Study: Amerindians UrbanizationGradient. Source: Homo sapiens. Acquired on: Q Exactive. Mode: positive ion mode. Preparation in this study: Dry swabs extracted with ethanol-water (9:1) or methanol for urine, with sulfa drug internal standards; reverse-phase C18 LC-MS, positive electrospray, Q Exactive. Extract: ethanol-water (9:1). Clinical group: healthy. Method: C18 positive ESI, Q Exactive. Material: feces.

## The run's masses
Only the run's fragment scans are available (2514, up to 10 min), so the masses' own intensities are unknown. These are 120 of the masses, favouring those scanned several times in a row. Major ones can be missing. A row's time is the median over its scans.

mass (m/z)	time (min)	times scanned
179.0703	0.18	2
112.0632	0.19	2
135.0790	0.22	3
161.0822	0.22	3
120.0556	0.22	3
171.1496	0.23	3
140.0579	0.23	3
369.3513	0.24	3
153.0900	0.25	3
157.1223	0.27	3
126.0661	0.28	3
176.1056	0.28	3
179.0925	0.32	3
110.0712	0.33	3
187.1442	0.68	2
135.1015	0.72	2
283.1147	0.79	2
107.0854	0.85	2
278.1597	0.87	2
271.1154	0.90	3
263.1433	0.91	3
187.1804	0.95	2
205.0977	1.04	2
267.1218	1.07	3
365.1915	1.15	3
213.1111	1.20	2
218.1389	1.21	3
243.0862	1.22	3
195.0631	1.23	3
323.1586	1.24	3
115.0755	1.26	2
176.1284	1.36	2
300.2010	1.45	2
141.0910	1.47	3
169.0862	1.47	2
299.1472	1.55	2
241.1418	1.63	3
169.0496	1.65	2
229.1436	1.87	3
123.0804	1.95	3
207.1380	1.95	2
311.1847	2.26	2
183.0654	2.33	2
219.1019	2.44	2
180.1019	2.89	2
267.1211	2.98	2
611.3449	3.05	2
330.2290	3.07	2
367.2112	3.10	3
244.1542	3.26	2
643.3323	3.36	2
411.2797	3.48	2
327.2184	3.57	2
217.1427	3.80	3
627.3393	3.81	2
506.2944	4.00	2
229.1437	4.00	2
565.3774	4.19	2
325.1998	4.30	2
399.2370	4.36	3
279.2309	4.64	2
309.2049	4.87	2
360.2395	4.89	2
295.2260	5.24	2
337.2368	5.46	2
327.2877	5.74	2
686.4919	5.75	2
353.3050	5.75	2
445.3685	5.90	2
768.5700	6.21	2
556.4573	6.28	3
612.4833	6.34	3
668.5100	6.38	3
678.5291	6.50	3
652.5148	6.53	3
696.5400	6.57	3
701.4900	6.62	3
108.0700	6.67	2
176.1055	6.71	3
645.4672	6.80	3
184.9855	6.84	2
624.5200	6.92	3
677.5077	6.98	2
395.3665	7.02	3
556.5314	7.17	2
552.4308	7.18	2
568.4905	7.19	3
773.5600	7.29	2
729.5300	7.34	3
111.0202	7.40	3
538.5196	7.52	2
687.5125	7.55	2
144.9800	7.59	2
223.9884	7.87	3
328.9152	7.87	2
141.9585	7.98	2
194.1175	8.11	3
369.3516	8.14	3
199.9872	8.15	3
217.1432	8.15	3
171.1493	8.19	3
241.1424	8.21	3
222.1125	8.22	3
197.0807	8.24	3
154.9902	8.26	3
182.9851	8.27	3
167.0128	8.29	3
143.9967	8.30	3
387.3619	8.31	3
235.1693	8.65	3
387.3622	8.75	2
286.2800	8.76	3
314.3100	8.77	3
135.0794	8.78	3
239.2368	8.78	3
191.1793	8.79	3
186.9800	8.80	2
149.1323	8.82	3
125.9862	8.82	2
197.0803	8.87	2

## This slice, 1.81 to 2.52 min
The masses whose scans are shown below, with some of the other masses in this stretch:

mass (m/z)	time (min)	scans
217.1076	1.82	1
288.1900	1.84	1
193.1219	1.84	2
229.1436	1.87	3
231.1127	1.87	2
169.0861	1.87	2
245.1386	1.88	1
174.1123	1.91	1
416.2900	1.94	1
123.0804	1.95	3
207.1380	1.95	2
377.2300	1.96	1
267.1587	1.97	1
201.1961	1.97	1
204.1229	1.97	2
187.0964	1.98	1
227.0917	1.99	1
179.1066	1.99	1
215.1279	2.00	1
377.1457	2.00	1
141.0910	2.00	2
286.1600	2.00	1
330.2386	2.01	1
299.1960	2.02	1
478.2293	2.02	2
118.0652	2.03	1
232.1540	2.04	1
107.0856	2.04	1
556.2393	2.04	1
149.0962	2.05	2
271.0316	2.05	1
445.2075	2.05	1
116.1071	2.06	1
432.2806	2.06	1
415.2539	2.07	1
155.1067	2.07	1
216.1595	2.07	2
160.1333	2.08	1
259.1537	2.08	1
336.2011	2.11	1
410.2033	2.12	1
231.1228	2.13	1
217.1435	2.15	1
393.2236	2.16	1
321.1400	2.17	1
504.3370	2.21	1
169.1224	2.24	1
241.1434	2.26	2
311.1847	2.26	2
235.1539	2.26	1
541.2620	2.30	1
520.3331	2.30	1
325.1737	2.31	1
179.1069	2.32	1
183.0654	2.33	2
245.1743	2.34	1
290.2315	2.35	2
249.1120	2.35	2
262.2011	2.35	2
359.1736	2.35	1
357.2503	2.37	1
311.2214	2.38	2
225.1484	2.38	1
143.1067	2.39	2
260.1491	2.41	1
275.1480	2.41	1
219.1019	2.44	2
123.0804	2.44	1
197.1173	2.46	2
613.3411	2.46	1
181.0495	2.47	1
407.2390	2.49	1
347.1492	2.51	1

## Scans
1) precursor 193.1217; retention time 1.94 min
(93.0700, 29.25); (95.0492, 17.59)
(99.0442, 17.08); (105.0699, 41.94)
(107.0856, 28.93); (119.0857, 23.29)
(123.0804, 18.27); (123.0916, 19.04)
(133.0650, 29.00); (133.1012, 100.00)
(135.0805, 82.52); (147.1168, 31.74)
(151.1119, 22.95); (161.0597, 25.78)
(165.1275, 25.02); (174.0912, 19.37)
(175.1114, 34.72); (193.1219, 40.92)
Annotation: Composition C12H17O2+; not identified further.
Candidates for C12H18O3 [M+H-H2O]+, with the chance of each: Jasmonic acid, CCC=CCC1C(=O)CCC1CC(=O)O: 0.11; none of these: 0.89
Fragment ions: 193.1219: C12H17O2+ (precursor); 175.1114: C12H15O+ loss of H2O; 165.1275: C11H17O+ loss of CO; 151.1119: C10H15O+ loss of C2H2O; 147.1168: C11H15+ loss of CH2O2; 135.0805: C9H11O+ loss of C3H6O; 133.0650: C9H9O+ loss of C3H8O; 119.0857: C9H11+ loss of C3H6O2; 107.0856: C8H11+ loss of C4H6O2; 105.0699: C8H9+ loss of C4H8O2; 99.0442: C5H7O2+ loss of C7H10; 95.0492: C6H7O+ loss of C6H10O; 93.0700: C7H9+ loss of C5H8O2

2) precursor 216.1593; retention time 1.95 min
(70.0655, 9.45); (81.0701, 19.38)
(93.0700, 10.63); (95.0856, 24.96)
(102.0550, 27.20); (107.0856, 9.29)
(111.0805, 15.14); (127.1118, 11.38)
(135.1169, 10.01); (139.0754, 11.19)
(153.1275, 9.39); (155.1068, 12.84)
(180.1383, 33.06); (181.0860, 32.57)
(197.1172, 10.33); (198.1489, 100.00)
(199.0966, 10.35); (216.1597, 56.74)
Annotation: Composition C11H22NO3+; not identified further.
Fragment ions: 216.1597: C11H22NO3+ (precursor); 198.1489: C11H20NO2+ loss of H2O; 180.1383: C11H18NO+ loss of 2 H2O; 155.1068: C9H15O2+ loss of C2H7NO; 153.1275: C10H17O+ loss of CH5NO2; 139.0754: C8H11O2+; 135.1169: C10H15+; 127.1118: C8H15O+ loss of C3H7NO2; 111.0805: C7H11O+ loss of C4H11NO2; 107.0856: C8H11+; 102.0550: C4H8NO2+ loss of C7H14O; 95.0856: C7H11+ loss of C4H11NO3; 93.0700: C7H9+; 81.0701: C6H9+ loss of C5H13NO3; 70.0655: C4H8N+ loss of C7H14O3

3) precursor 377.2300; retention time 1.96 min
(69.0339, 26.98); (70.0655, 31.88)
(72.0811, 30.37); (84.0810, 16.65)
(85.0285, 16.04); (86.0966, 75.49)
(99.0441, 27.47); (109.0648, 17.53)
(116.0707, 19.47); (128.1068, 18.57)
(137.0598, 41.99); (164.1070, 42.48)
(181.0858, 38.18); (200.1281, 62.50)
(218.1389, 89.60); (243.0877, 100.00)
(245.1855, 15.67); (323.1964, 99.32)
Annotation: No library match. Formula: undetermined. Small ions: 116.0707 C5H10NO2+, 99.0441 C5H7O2+, 86.0966 C5H12N+, 85.0285 C4H5O2+, 84.0810 C5H10N+, 72.0811 C4H10N+, 70.0655 C4H8N+, 69.0339 C4H5O+. Often a marker: 86.0966 (leucine or isoleucine immonium), 84.0810 (lysine or pipecolate immonium), 70.0655 (proline immonium); isomers are possible.

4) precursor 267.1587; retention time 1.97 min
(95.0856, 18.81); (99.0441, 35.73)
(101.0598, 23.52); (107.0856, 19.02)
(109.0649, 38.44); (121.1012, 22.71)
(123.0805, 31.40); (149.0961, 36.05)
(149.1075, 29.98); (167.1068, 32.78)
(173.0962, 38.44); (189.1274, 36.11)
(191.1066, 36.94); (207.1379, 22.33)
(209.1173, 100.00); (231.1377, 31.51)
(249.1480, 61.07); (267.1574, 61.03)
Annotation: Composition C15H23O4+; not identified further.
Fragment ions: 267.1574: C15H23O4+ (precursor); 249.1480: C15H21O3+ loss of H2O; 231.1377: C15H19O2+ loss of 2 H2O; 209.1173: C12H17O3+ loss of C3H6O; 207.1379: C13H19O2+ loss of C2H4O2; 191.1066: C12H15O2+ loss of C3H8O2; 189.1274: C13H17O+ loss of C2H6O3; 173.0962: C12H13O+; 167.1068: C10H15O2+ loss of C5H8O2; 149.0961: C10H13O+ loss of C5H10O3; 109.0649: C7H9O+ loss of C8H14O3; 107.0856: C8H11+ loss of C7H12O4; 101.0598: C5H9O2+ loss of C10H14O2; 99.0441: C5H7O2+ loss of C10H16O2; 95.0856: C7H11+ loss of C8H12O4

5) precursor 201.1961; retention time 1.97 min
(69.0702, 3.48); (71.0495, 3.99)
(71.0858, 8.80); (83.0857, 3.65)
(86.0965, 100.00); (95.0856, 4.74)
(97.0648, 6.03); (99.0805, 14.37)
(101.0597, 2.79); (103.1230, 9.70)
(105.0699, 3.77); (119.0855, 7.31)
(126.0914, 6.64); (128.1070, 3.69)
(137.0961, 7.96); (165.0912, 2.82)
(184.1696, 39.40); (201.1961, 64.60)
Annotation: Level 3: C11H24N2O | [M+H]+ | CCCCCC(=O)NCCCCCN or isomer.
Fragment ions: 201.1961: C11H25N2O+ (precursor); 184.1696: C11H22NO+ loss of NH3; 128.1070: C7H14NO+ loss of C4H11N; 103.1230: C5H15N2+ loss of C6H10O; 99.0805: C6H11O+ loss of C5H14N2; 86.0965: C5H12N+ loss of C6H13NO; 71.0858: C5H11+ loss of C6H14N2O; 69.0702: C5H9+ loss of C6H16N2O

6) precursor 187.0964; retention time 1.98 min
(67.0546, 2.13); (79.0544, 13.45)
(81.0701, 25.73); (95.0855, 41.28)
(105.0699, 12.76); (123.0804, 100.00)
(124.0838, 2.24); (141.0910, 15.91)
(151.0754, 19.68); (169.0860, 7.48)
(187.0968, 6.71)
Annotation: Composition C9H15O4+; not identified further.
Fragment ions: 187.0968: C9H15O4+ (precursor); 169.0860: C9H13O3+ loss of H2O; 151.0754: C9H11O2+ loss of 2 H2O; 141.0910: C8H13O2+ loss of CH2O2; 105.0699: C8H9+; 95.0855: C7H11+ loss of C2H4O4; 81.0701: C6H9+ loss of C3H6O4; 79.0544: C6H7+ loss of C3H8O4

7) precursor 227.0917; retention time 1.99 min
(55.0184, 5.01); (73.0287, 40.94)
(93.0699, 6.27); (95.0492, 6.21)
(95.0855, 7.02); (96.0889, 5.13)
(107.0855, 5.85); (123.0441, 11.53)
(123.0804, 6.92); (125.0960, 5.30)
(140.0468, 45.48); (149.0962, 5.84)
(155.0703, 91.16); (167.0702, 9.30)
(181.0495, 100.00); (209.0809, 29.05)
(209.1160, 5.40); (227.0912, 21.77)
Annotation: C11H15O5+; most likely C11H14O5 as [M+H]+. No structure assigned. Likely class: Organooxygen compounds.
Candidates for C11H14O5 [M+H]+, with the chance of each: COc1cc(C(=O)CCO)cc(OC)c1O: 0.44; COc1cc(C(=O)CCO)cc(CO)c1O: 0.03; none of these: 0.53
Fragment ions: 227.0912: C11H15O5+ (precursor); 209.0809: C11H13O4+ loss of H2O; 181.0495: C9H9O4+ loss of C2H6O; 167.0702: C9H11O3+ loss of C2H4O2; 155.0703: C8H11O3+ loss of C3H4O2; 149.0962: C10H13O+ loss of CH2O4; 140.0468: C7H8O3+•; 123.0441: C7H7O2+ loss of C4H8O3; 107.0855: C8H11+ loss of C3H4O5; 95.0855: C7H11+ loss of C4H4O5; 95.0492: C6H7O+ loss of C5H8O4; 93.0699: C7H9+ loss of C4H6O5; 73.0287: C3H5O2+ loss of C8H10O3; 55.0184: C3H3O+ loss of C8H12O4

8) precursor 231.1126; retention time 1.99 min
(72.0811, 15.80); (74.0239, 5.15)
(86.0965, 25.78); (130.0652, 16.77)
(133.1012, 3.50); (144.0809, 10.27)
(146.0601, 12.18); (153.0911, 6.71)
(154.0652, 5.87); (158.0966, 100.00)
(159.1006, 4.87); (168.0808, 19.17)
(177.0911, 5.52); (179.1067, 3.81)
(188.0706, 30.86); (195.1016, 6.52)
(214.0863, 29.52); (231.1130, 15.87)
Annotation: C13H14N2O2, [M+H]+: Tetrahydroharman-3-carboxylic acid or an isomer (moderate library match). CC1NC(C(=O)O)Cc2c1[nH]c1ccccc21.
Fragment ions: 231.1130: C13H15N2O2+ (precursor); 214.0863: C13H12NO2+ loss of NH3; 188.0706: C11H10NO2+ loss of C2H5N; 168.0808: C12H10N+ loss of CH5NO2; 158.0966: C11H12N+ loss of C2H3NO2; 154.0652: C11H8N+ loss of C2H7NO2; 146.0601: C9H8NO+ loss of C4H7NO; 144.0809: C10H10N+ loss of C3H5NO2; 130.0652: C9H8N+ loss of C4H7NO2; 74.0239: C2H4NO2+ loss of C11H11N

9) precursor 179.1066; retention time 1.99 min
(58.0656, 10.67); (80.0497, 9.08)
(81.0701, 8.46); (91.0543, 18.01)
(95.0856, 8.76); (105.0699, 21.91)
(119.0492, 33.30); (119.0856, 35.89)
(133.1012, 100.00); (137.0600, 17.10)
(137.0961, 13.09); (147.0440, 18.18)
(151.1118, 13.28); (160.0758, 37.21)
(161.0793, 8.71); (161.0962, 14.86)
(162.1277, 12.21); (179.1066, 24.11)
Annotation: Composition C11H15O2+; not identified further.
Fragment ions: 179.1066: C11H15O2+ (precursor); 161.0962: C11H13O+ loss of H2O; 151.1118: C10H15O+ loss of CO; 137.0961: C9H13O+ loss of C2H2O; 137.0600: C8H9O2+ loss of C3H6; 119.0856: C9H11+ loss of C2H4O2; 119.0492: C8H7O+ loss of C3H8O; 105.0699: C8H9+ loss of C3H6O2; 95.0856: C7H11+ loss of C4H4O2; 91.0543: C7H7+ loss of C4H8O2; 81.0701: C6H9+ loss of C5H6O2

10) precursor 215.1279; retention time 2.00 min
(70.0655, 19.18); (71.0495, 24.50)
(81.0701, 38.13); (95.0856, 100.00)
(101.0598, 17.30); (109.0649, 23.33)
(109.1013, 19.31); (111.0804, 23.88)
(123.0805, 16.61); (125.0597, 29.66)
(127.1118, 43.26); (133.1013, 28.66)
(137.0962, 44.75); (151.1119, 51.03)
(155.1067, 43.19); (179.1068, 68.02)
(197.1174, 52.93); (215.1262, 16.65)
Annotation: Level 4: C11H19O4+.
Fragment ions: 215.1262: C11H19O4+ (precursor); 197.1174: C11H17O3+ loss of H2O; 179.1068: C11H15O2+ loss of 2 H2O; 155.1067: C9H15O2+ loss of C2H4O2; 151.1119: C10H15O+ loss of CH2O2 + H2O; 137.0962: C9H13O+ loss of C2H6O3; 127.1118: C8H15O+ loss of C3H4O3; 125.0597: C7H9O2+ loss of C4H10O2; 111.0804: C7H11O+ loss of C4H8O3; 109.1013: C8H13+ loss of C3H6O4; 109.0649: C7H9O+ loss of C4H10O3; 101.0598: C5H9O2+ loss of C6H10O2; 95.0856: C7H11+ loss of C4H8O4; 81.0701: C6H9+ loss of C5H10O4; 71.0495: C4H7O+ loss of C7H12O3

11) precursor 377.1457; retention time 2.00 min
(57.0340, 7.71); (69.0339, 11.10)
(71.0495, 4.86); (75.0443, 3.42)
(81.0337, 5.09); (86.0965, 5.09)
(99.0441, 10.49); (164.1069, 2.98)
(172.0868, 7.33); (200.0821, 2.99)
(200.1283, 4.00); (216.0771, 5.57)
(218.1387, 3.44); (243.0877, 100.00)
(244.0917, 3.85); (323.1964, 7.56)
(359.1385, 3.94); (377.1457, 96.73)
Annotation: [M+H]+, C17H20N4O6, C(O)(C(O)CO)C(O)Cn1c2nc(=O)nc(O)c-2nc2cc(C)c(C)cc21, Riboflavin [level 2]. Belongs to Pteridines and derivatives.
Fragment ions: 377.1457: C17H21N4O6+ (precursor); 216.0771: C11H10N3O2+ loss of C6H11NO4; 200.0821: C11H10N3O+ loss of C6H11NO5; 172.0868: C10H10N3+; 99.0441: C5H7O2+; 81.0337: C5H5O+; 75.0443: C3H7O2+; 71.0495: C4H7O+; 69.0339: C4H5O+; 57.0340: C3H5O+

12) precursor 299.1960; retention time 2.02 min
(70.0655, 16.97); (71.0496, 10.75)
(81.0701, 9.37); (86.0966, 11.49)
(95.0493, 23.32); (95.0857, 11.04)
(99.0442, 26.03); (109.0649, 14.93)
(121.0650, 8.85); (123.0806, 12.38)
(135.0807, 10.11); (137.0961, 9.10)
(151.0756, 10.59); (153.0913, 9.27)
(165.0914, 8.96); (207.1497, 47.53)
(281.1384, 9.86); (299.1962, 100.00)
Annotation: Best ion formula, uncertain: C15H27N2O4+. Another ion of the same compound would help confirm this.
Fragment ions: 299.1962: C15H27N2O4+ (precursor); 207.1497: C12H19N2O+ loss of C3H8O3; 165.0914: C10H13O2+ loss of C5H14N2O2; 153.0913: C9H13O2+ loss of C6H14N2O2; 151.0756: C9H11O2+ loss of C6H16N2O2; 137.0961: C9H13O+ loss of C6H14N2O3; 135.0807: C9H11O+ loss of C6H16N2O3; 121.0650: C8H9O+ loss of C7H18N2O3; 109.0649: C7H9O+ loss of C8H18N2O3; 99.0442: C5H7O2+; 95.0857: C7H11+; 95.0493: C6H7O+; 86.0966: C5H12N+; 81.0701: C6H9+; 71.0496: C4H7O+; 70.0655: C4H8N+

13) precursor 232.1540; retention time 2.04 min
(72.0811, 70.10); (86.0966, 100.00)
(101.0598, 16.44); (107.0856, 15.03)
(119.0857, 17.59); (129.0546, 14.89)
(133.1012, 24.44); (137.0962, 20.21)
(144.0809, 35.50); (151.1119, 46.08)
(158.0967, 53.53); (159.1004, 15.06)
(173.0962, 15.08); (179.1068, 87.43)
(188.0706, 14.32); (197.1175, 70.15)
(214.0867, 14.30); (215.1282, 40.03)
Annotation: Composition C11H22NO4+; not identified further.
Fragment ions: 215.1282: C11H19O4+ loss of NH3; 197.1175: C11H17O3+ loss of H2O + NH3; 179.1068: C11H15O2+ loss of 2 H2O + NH3; 151.1119: C10H15O+; 137.0962: C9H13O+; 129.0546: C6H9O3+ loss of C5H13NO; 119.0857: C9H11+; 107.0856: C8H11+; 101.0598: C5H9O2+ loss of C6H13NO2

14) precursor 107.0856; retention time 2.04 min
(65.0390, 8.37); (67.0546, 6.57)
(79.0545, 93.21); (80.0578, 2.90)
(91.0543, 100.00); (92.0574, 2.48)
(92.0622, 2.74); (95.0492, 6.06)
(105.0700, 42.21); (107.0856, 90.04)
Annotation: Composition C8H11+; not identified further.
Fragment ions: 107.0856: C8H11+ (precursor); 91.0543: C7H7+ loss of CH4; 79.0545: C6H7+ loss of C2H4; 67.0546: C5H7+ loss of C3H4; 65.0390: C5H5+ loss of C3H6

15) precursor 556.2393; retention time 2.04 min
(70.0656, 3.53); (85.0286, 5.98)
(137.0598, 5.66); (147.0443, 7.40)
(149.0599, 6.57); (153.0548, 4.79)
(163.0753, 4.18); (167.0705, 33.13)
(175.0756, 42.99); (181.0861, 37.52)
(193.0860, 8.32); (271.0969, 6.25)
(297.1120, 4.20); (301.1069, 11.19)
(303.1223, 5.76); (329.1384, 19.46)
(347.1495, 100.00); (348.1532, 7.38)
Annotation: C26H38NO12+; most likely C26H34O12 as [M+NH4]+. No structure assigned. Likely class: 2-arylbenzofuran flavonoids.
Fragment ions: 347.1495: C19H23O6+; 329.1384: C19H21O5+; 303.1223: C17H19O5+; 301.1069: C17H17O5+; 297.1120: C18H17O4+; 271.0969: C16H15O4+; 193.0860: C11H13O3+; 181.0861: C10H13O3+; 175.0756: C11H11O2+; 167.0705: C9H11O3+; 163.0753: C10H11O2+; 153.0548: C8H9O3+; 149.0599: C9H9O2+; 147.0443: C9H7O2+; 137.0598: C8H9O2+; 85.0286: C4H5O2+

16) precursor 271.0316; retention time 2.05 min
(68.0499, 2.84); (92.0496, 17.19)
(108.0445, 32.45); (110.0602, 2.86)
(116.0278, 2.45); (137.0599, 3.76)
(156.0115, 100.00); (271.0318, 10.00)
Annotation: [M+H]+, C9H10N4O2S2, Cc1nnc(NS(=O)(=O)c2ccc(N)cc2)s1, sulfamethizole [level 2].
Fragment ions: 271.0318: C9H11N4O2S2+ (precursor); 156.0115: C6H6NO2S+ from *S(=O)(=O)c1ccc(N)cc1; 116.0278: C3H6N3S+ loss of C6H5NO2S; 110.0602: C6H8NO+ loss of C3H3N3OS2; 108.0445: C6H6NO+ loss of C3H5N3OS2; 92.0496: C6H6N+ from *c1ccc(N)cc1

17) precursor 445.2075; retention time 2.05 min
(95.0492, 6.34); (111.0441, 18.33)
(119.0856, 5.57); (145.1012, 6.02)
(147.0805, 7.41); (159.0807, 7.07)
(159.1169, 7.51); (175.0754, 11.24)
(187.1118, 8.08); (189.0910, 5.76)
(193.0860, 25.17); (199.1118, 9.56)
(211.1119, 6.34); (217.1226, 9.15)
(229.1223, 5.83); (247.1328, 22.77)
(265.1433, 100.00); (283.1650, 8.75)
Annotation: [M+H]+ of C21H32O10; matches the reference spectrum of CC(C=CC1(O)C2(C)COC1(C)CC(OC1OC(CO)C(O)C(O)C1O)C2)=CC(=O)O. Regioisomers cannot be ruled out by MS2. Compound class: Lipids and lipid-like molecules / Prenol lipids.
Fragment ions: 265.1433: C15H21O4+ loss of C6H12O6; 247.1328: C15H19O3+ loss of C6H14O7; 229.1223: C15H17O2+; 217.1226: C14H17O2+; 211.1119: C15H15O+; 199.1118: C14H15O+; 193.0860: C11H13O3+; 189.0910: C12H13O2+; 187.1118: C13H15O+; 175.0754: C11H11O2+; 159.1169: C12H15+; 159.0807: C11H11O+; 147.0805: C10H11O+; 145.1012: C11H13+; 119.0856: C9H11+; 111.0441: C6H7O2+; 95.0492: C6H7O+

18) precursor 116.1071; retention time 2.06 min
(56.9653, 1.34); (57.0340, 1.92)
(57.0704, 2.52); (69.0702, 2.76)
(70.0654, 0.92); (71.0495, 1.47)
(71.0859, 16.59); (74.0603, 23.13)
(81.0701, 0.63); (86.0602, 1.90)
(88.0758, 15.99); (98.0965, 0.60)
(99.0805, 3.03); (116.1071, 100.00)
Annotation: Composition C6H14NO+; not identified further.
Fragment ions: 116.1071: C6H14NO+ (precursor); 99.0805: C6H11O+ loss of NH3; 88.0758: C4H10NO+ loss of C2H4; 86.0602: C4H8NO+ loss of C2H6; 74.0603: C3H8NO+ loss of C3H6; 71.0859: C5H11+ loss of CH3NO; 71.0495: C4H7O+ loss of C2H7N; 69.0702: C5H9+ loss of CH5NO; 57.0704: C4H9+ loss of C2H5NO; 57.0340: C3H5O+ loss of C3H9N

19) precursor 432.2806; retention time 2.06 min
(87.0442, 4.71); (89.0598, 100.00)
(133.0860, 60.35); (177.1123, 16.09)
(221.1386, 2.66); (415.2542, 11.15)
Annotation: Likely Nonaethylene glycol, OCCOCCOCCOCCOCCOCCOCCOCCOCCO (C18H38O10, [M+NH4]+). Likely class: Organooxygen compounds.
Candidates for C18H38O10 [M+NH4]+, with the chance of each: Nonaethylene glycol, OCCOCCOCCOCCOCCOCCOCCOCCOCCO: 0.88; none of these: 0.12
Fragment ions: 415.2542: C18H39O10+ loss of NH3; 177.1123: C8H17O4+ from *CCOCCOCCOCCO; 89.0598: C4H9O2+ from *CCOCCO; 87.0442: C4H7O2+

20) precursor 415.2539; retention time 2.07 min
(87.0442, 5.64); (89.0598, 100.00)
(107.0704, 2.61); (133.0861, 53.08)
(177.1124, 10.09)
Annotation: Appears at about the same time as scan 19, and together they fit one molecule, C18H38O10, as [M+NH4]+ there and [M+H]+ here. [M+H]+ of C18H38O10. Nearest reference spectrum Nonaethylene glycol, OCCOCCOCCOCCOCCOCCOCCOCCOCCO; the fit is partial, so an isomer is as likely. Compound class: Organooxygen compounds.
Fragment ions: 177.1124: C8H17O4+; 107.0704: C4H11O3+; 89.0598: C4H9O2+; 87.0442: C4H7O2+

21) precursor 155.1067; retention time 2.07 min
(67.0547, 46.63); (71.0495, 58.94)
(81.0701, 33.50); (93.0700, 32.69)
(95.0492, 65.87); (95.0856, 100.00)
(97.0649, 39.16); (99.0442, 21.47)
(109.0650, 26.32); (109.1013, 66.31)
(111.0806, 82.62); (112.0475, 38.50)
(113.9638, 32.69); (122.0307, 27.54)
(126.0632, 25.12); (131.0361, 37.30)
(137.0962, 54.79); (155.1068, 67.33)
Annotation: Composition C9H15O2+; not identified further.
Fragment ions: 155.1068: C9H15O2+ (precursor); 137.0962: C9H13O+ loss of H2O; 111.0806: C7H11O+ loss of C2H4O; 109.1013: C8H13+ loss of CH2O2; 109.0650: C7H9O+ loss of C2H6O; 99.0442: C5H7O2+ loss of C4H8; 97.0649: C6H9O+ loss of C3H6O; 95.0856: C7H11+ loss of C2H4O2; 95.0492: C6H7O+ loss of C3H8O; 93.0700: C7H9+ loss of C2H6O2; 81.0701: C6H9+ loss of C3H6O2; 71.0495: C4H7O+ loss of C5H8O; 67.0547: C5H7+ loss of C4H8O2

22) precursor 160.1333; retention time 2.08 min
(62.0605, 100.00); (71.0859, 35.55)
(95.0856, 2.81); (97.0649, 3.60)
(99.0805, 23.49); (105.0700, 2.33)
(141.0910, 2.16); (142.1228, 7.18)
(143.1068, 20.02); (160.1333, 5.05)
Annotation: Composition C8H18NO2+; not identified further. Likely class: Organonitrogen compounds.
Fragment ions: 160.1333: C8H18NO2+ (precursor); 143.1068: C8H15O2+ loss of NH3; 142.1228: C8H16NO+ loss of H2O; 99.0805: C6H11O+ loss of C2H7NO; 71.0859: C5H11+ loss of C3H7NO2; 62.0605: C2H8NO+ loss of C6H10O

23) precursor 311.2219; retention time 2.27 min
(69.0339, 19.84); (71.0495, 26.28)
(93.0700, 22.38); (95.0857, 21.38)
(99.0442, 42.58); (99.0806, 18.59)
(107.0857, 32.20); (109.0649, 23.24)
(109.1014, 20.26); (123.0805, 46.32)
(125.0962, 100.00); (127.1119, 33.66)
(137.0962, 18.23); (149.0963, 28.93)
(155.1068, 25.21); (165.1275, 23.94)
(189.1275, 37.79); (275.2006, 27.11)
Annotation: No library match. Formula: undetermined. Mass differences fit 2 H2O to 275.2006. Small ions: 165.1275 C11H17O+, 155.1068 C9H15O2+, 149.0963 C10H13O+, 137.0962 C9H13O+, 127.1119 C8H15O+, 109.1014 C8H13+, 109.0649 C7H9O+, 107.0857 C8H11+, 99.0806 C6H11O+, 99.0442 C5H7O2+, 95.0857 C7H11+, 93.0700 C7H9+, 71.0495 C4H7O+, 69.0339 C4H5O+.

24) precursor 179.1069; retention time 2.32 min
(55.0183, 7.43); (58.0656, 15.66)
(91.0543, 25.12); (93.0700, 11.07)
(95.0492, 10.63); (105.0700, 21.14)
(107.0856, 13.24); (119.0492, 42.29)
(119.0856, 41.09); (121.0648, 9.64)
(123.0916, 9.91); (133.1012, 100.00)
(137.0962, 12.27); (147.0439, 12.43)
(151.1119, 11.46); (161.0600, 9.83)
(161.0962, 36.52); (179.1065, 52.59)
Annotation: C11H15O2+; most likely C11H14O2 as [M+H]+. No structure assigned.
Candidates, with the chance of each: Loliolide, CC1(C)CC(O)CC2(C)OC(=O)C=C12 as [M+H-H2O]+: 0.19; 4a,7-dimethyl-6,8a-dihydro-5H-chromen-2-one, CC1=CC2OC(=O)C=CC2(C)CC1 as [M+H]+: 0.04; none of these: 0.77
Fragment ions: 179.1065: C11H15O2+ (precursor); 161.0962: C11H13O+ loss of H2O; 151.1119: C10H15O+ loss of CO; 137.0962: C9H13O+ loss of C2H2O; 121.0648: C8H9O+ loss of C3H6O; 119.0856: C9H11+ loss of C2H4O2; 119.0492: C8H7O+ loss of C3H8O; 107.0856: C8H11+ loss of C3H4O2; 105.0700: C8H9+ loss of C3H6O2; 95.0492: C6H7O+ loss of C5H8O; 93.0700: C7H9+ loss of C4H6O2; 91.0543: C7H7+ loss of C4H8O2; 55.0183: C3H3O+ loss of C8H12O

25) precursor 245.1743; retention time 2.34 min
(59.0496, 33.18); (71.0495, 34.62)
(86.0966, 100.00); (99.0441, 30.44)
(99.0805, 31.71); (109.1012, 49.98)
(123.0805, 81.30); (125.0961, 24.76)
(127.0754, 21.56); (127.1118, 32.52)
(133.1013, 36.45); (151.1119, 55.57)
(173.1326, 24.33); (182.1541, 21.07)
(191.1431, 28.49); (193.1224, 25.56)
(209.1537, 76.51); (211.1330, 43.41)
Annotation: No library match. Formula: undetermined. Mass differences fit 2 H2O to 209.1537, 3 H2O to 191.1431. Small ions: 127.1118 C8H15O+, 127.0754 C7H11O2+, 109.1012 C8H13+, 99.0805 C6H11O+, 99.0441 C5H7O2+, 86.0966 C5H12N+, 71.0495 C4H7O+, 59.0496 C3H7O+. Often a marker: 86.0966 (leucine or isoleucine immonium); isomers are possible.

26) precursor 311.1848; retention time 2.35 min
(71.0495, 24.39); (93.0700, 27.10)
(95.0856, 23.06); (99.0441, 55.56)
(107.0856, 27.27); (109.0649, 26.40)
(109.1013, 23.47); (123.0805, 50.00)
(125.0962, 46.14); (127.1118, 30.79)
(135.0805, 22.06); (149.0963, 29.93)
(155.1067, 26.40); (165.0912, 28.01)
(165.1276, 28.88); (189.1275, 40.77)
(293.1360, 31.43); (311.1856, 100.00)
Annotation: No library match. Formula: undetermined. Mass differences fit C6H10O4 to 165.1276. Small ions: 165.1276 C11H17O+, 155.1067 C9H15O2+, 149.0963 C10H13O+, 135.0805 C9H11O+, 127.1118 C8H15O+, 109.1013 C8H13+, 109.0649 C7H9O+, 107.0856 C8H11+, 99.0441 C5H7O2+, 95.0856 C7H11+, 93.0700 C7H9+, 71.0495 C4H7O+.

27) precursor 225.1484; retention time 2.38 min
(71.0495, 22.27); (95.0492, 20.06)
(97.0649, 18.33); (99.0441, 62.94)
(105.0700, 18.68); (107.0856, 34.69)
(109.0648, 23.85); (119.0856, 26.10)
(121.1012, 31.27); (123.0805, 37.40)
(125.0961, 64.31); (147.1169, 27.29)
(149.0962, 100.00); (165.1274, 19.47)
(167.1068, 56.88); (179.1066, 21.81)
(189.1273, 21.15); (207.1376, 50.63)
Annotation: C13H21O3+; most likely C13H20O3 as [M+H]+. No structure assigned.
Fragment ions: 207.1376: C13H19O2+ loss of H2O; 189.1273: C13H17O+ loss of 2 H2O; 179.1066: C11H15O2+ loss of C2H6O; 167.1068: C10H15O2+ loss of C3H6O; 165.1274: C11H17O+ loss of C2H4O2; 149.0962: C10H13O+ loss of C3H8O2; 147.1169: C11H15+ loss of C2H6O3; 119.0856: C9H11+ loss of C4H10O3; 109.0648: C7H9O+ loss of C6H12O2; 107.0856: C8H11+ loss of C5H10O3; 105.0700: C8H9+ loss of C5H12O3; 99.0441: C5H7O2+ loss of C8H14O; 97.0649: C6H9O+ loss of C7H12O2; 95.0492: C6H7O+ loss of C7H14O2; 71.0495: C4H7O+ loss of C9H14O2

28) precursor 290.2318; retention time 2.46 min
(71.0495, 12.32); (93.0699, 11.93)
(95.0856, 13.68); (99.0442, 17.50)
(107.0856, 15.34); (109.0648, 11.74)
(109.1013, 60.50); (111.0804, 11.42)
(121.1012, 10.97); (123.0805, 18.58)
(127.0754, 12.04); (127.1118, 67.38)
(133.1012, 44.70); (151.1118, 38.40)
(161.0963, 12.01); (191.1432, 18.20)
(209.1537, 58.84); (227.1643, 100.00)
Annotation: C15H32NO4+; most likely C15H28O4 as [M+NH4]+. No structure assigned.
Fragment ions: 227.1643: C13H23O3+; 209.1537: C13H21O2+; 191.1432: C13H19O+; 151.1118: C10H15O+; 127.1118: C8H15O+ loss of C7H17NO3; 127.0754: C7H11O2+; 111.0804: C7H11O+; 109.1013: C8H13+; 109.0648: C7H9O+; 107.0856: C8H11+; 99.0442: C5H7O2+; 95.0856: C7H11+; 93.0699: C7H9+; 71.0495: C4H7O+

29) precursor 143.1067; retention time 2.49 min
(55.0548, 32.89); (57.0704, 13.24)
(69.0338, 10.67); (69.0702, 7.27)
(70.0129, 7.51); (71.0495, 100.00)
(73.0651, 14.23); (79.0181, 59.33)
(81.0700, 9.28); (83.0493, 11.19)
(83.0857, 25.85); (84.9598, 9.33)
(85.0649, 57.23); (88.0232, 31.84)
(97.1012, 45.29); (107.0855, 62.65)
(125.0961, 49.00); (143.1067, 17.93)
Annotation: C8H15O2+; most likely C8H14O2 as [M+H]+. No structure assigned.
Fragment ions: 143.1067: C8H15O2+ (precursor); 107.0855: C8H11+ loss of 2 H2O; 97.1012: C7H13+ loss of CH2O2; 85.0649: C5H9O+ loss of C3H6O; 83.0857: C6H11+ loss of C2H4O2; 83.0493: C5H7O+ loss of C3H8O; 81.0700: C6H9+ loss of C2H6O2; 73.0651: C4H9O+ loss of C4H6O; 71.0495: C4H7O+ loss of C4H8O; 69.0702: C5H9+ loss of C3H6O2; 69.0338: C4H5O+ loss of C4H10O; 57.0704: C4H9+ loss of C4H6O2; 55.0548: C4H7+ loss of C4H8O2

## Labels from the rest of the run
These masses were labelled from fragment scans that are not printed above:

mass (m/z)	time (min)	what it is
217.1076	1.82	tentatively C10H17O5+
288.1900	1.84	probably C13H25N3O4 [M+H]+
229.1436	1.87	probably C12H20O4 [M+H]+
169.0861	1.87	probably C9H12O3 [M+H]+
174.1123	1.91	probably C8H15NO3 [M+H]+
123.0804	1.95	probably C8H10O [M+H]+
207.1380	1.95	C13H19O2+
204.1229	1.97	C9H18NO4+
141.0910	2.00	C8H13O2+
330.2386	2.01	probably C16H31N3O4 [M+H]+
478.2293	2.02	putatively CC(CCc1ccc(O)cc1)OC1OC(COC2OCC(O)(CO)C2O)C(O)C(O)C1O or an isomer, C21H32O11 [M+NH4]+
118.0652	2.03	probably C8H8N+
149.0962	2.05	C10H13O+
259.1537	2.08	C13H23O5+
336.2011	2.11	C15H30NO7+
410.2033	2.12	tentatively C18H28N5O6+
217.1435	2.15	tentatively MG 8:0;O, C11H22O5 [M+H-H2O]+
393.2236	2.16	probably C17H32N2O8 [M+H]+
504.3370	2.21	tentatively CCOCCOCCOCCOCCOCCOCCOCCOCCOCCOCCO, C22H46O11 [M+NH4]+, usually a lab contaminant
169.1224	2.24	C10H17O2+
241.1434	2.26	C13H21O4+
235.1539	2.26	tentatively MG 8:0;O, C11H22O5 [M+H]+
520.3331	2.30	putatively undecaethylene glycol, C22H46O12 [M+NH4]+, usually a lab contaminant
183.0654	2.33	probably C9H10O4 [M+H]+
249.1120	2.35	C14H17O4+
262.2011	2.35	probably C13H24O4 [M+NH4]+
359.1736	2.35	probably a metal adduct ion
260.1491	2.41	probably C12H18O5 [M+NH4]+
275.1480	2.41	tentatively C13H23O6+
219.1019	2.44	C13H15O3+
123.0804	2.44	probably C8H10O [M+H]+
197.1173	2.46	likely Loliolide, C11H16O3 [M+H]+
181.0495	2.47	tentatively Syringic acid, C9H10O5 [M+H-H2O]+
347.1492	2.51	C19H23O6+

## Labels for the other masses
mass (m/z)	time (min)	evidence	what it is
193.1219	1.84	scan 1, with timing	probably [M+H-2H2O]+ of the molecule that gives 229.1436 (C12H20O4)
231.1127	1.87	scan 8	tentatively Tetrahydroharman-3-carboxylic acid or an isomer, C13H14N2O2 [M+H]+
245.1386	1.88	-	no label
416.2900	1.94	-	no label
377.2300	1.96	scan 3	no label
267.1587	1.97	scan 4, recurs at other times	C15H23O4+ (perhaps background, or a peak's tail)
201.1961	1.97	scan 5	tentatively CCCCCC(=O)NCCCCCN or an isomer, C11H24N2O [M+H]+
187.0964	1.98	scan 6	C9H15O4+
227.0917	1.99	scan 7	probably C11H14O5 [M+H]+
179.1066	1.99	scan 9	C11H15O2+
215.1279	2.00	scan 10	C11H19O4+
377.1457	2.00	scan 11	putatively Riboflavin, C17H20N4O6 [M+H]+
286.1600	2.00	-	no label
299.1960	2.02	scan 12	tentatively C15H27N2O4+
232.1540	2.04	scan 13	C11H22NO4+
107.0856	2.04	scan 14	C8H11+
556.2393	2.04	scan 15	probably C26H34O12 [M+NH4]+
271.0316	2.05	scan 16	putatively sulfamethizole, C9H10N4O2S2 [M+H]+, often an added standard
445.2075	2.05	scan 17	putatively CC(C=CC1(O)C2(C)COC1(C)CC(OC1OC(CO)C(O)C(O)C1O)C2)=CC(=O)O or an isomer, C21H32O10 [M+H]+
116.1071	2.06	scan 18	C6H14NO+
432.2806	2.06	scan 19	likely Nonaethylene glycol, C18H38O10 [M+NH4]+, usually a lab contaminant
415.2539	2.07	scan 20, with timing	probably [M+H]+ of the molecule that gives 432.2806 (likely Nonaethylene glycol), usually a lab contaminant
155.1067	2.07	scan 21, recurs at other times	C9H15O2+ (perhaps background, or a peak's tail)
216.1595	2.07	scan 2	C11H22NO3+
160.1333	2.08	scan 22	C8H18NO2+
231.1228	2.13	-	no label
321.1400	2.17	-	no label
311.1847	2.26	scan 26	no label
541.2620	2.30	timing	probably [M+K]+ of the molecule that gives 520.3331 (putatively undecaethylene glycol), usually a lab contaminant
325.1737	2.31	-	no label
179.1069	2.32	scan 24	probably C11H14O2 [M+H]+
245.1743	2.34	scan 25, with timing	probably [M+H]+ of the molecule that gives 262.2011 (C13H24O4)
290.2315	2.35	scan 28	probably C15H28O4 [M+NH4]+
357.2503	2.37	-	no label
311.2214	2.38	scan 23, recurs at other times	no label (perhaps background, or a peak's tail)
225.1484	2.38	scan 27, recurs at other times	probably C13H20O3 [M+H]+ (perhaps background, or a peak's tail)
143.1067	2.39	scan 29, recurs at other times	probably C8H14O2 [M+H]+ (perhaps background, or a peak's tail)
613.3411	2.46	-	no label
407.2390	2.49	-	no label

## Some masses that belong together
- At 1.87 min, 2 masses probably come from one molecule, C12H20O4: 229.1436 [M+H]+ and 193.1219 [M+H-2H2O]+.
- At 2.06 min, 2 masses probably come from one molecule, likely Nonaethylene glycol (C18H38O10), usually a lab contaminant: 432.2806 [M+NH4]+ and 415.2539 [M+H]+.
- At 2.30 min, 2 masses probably come from one molecule, putatively undecaethylene glycol (C22H46O12), usually a lab contaminant: 520.3331 [M+NH4]+ and 541.2620 [M+K]+.
- At 2.35 min, 2 masses probably come from one molecule, C13H24O4: 262.2011 [M+NH4]+ and 245.1743 [M+H]+.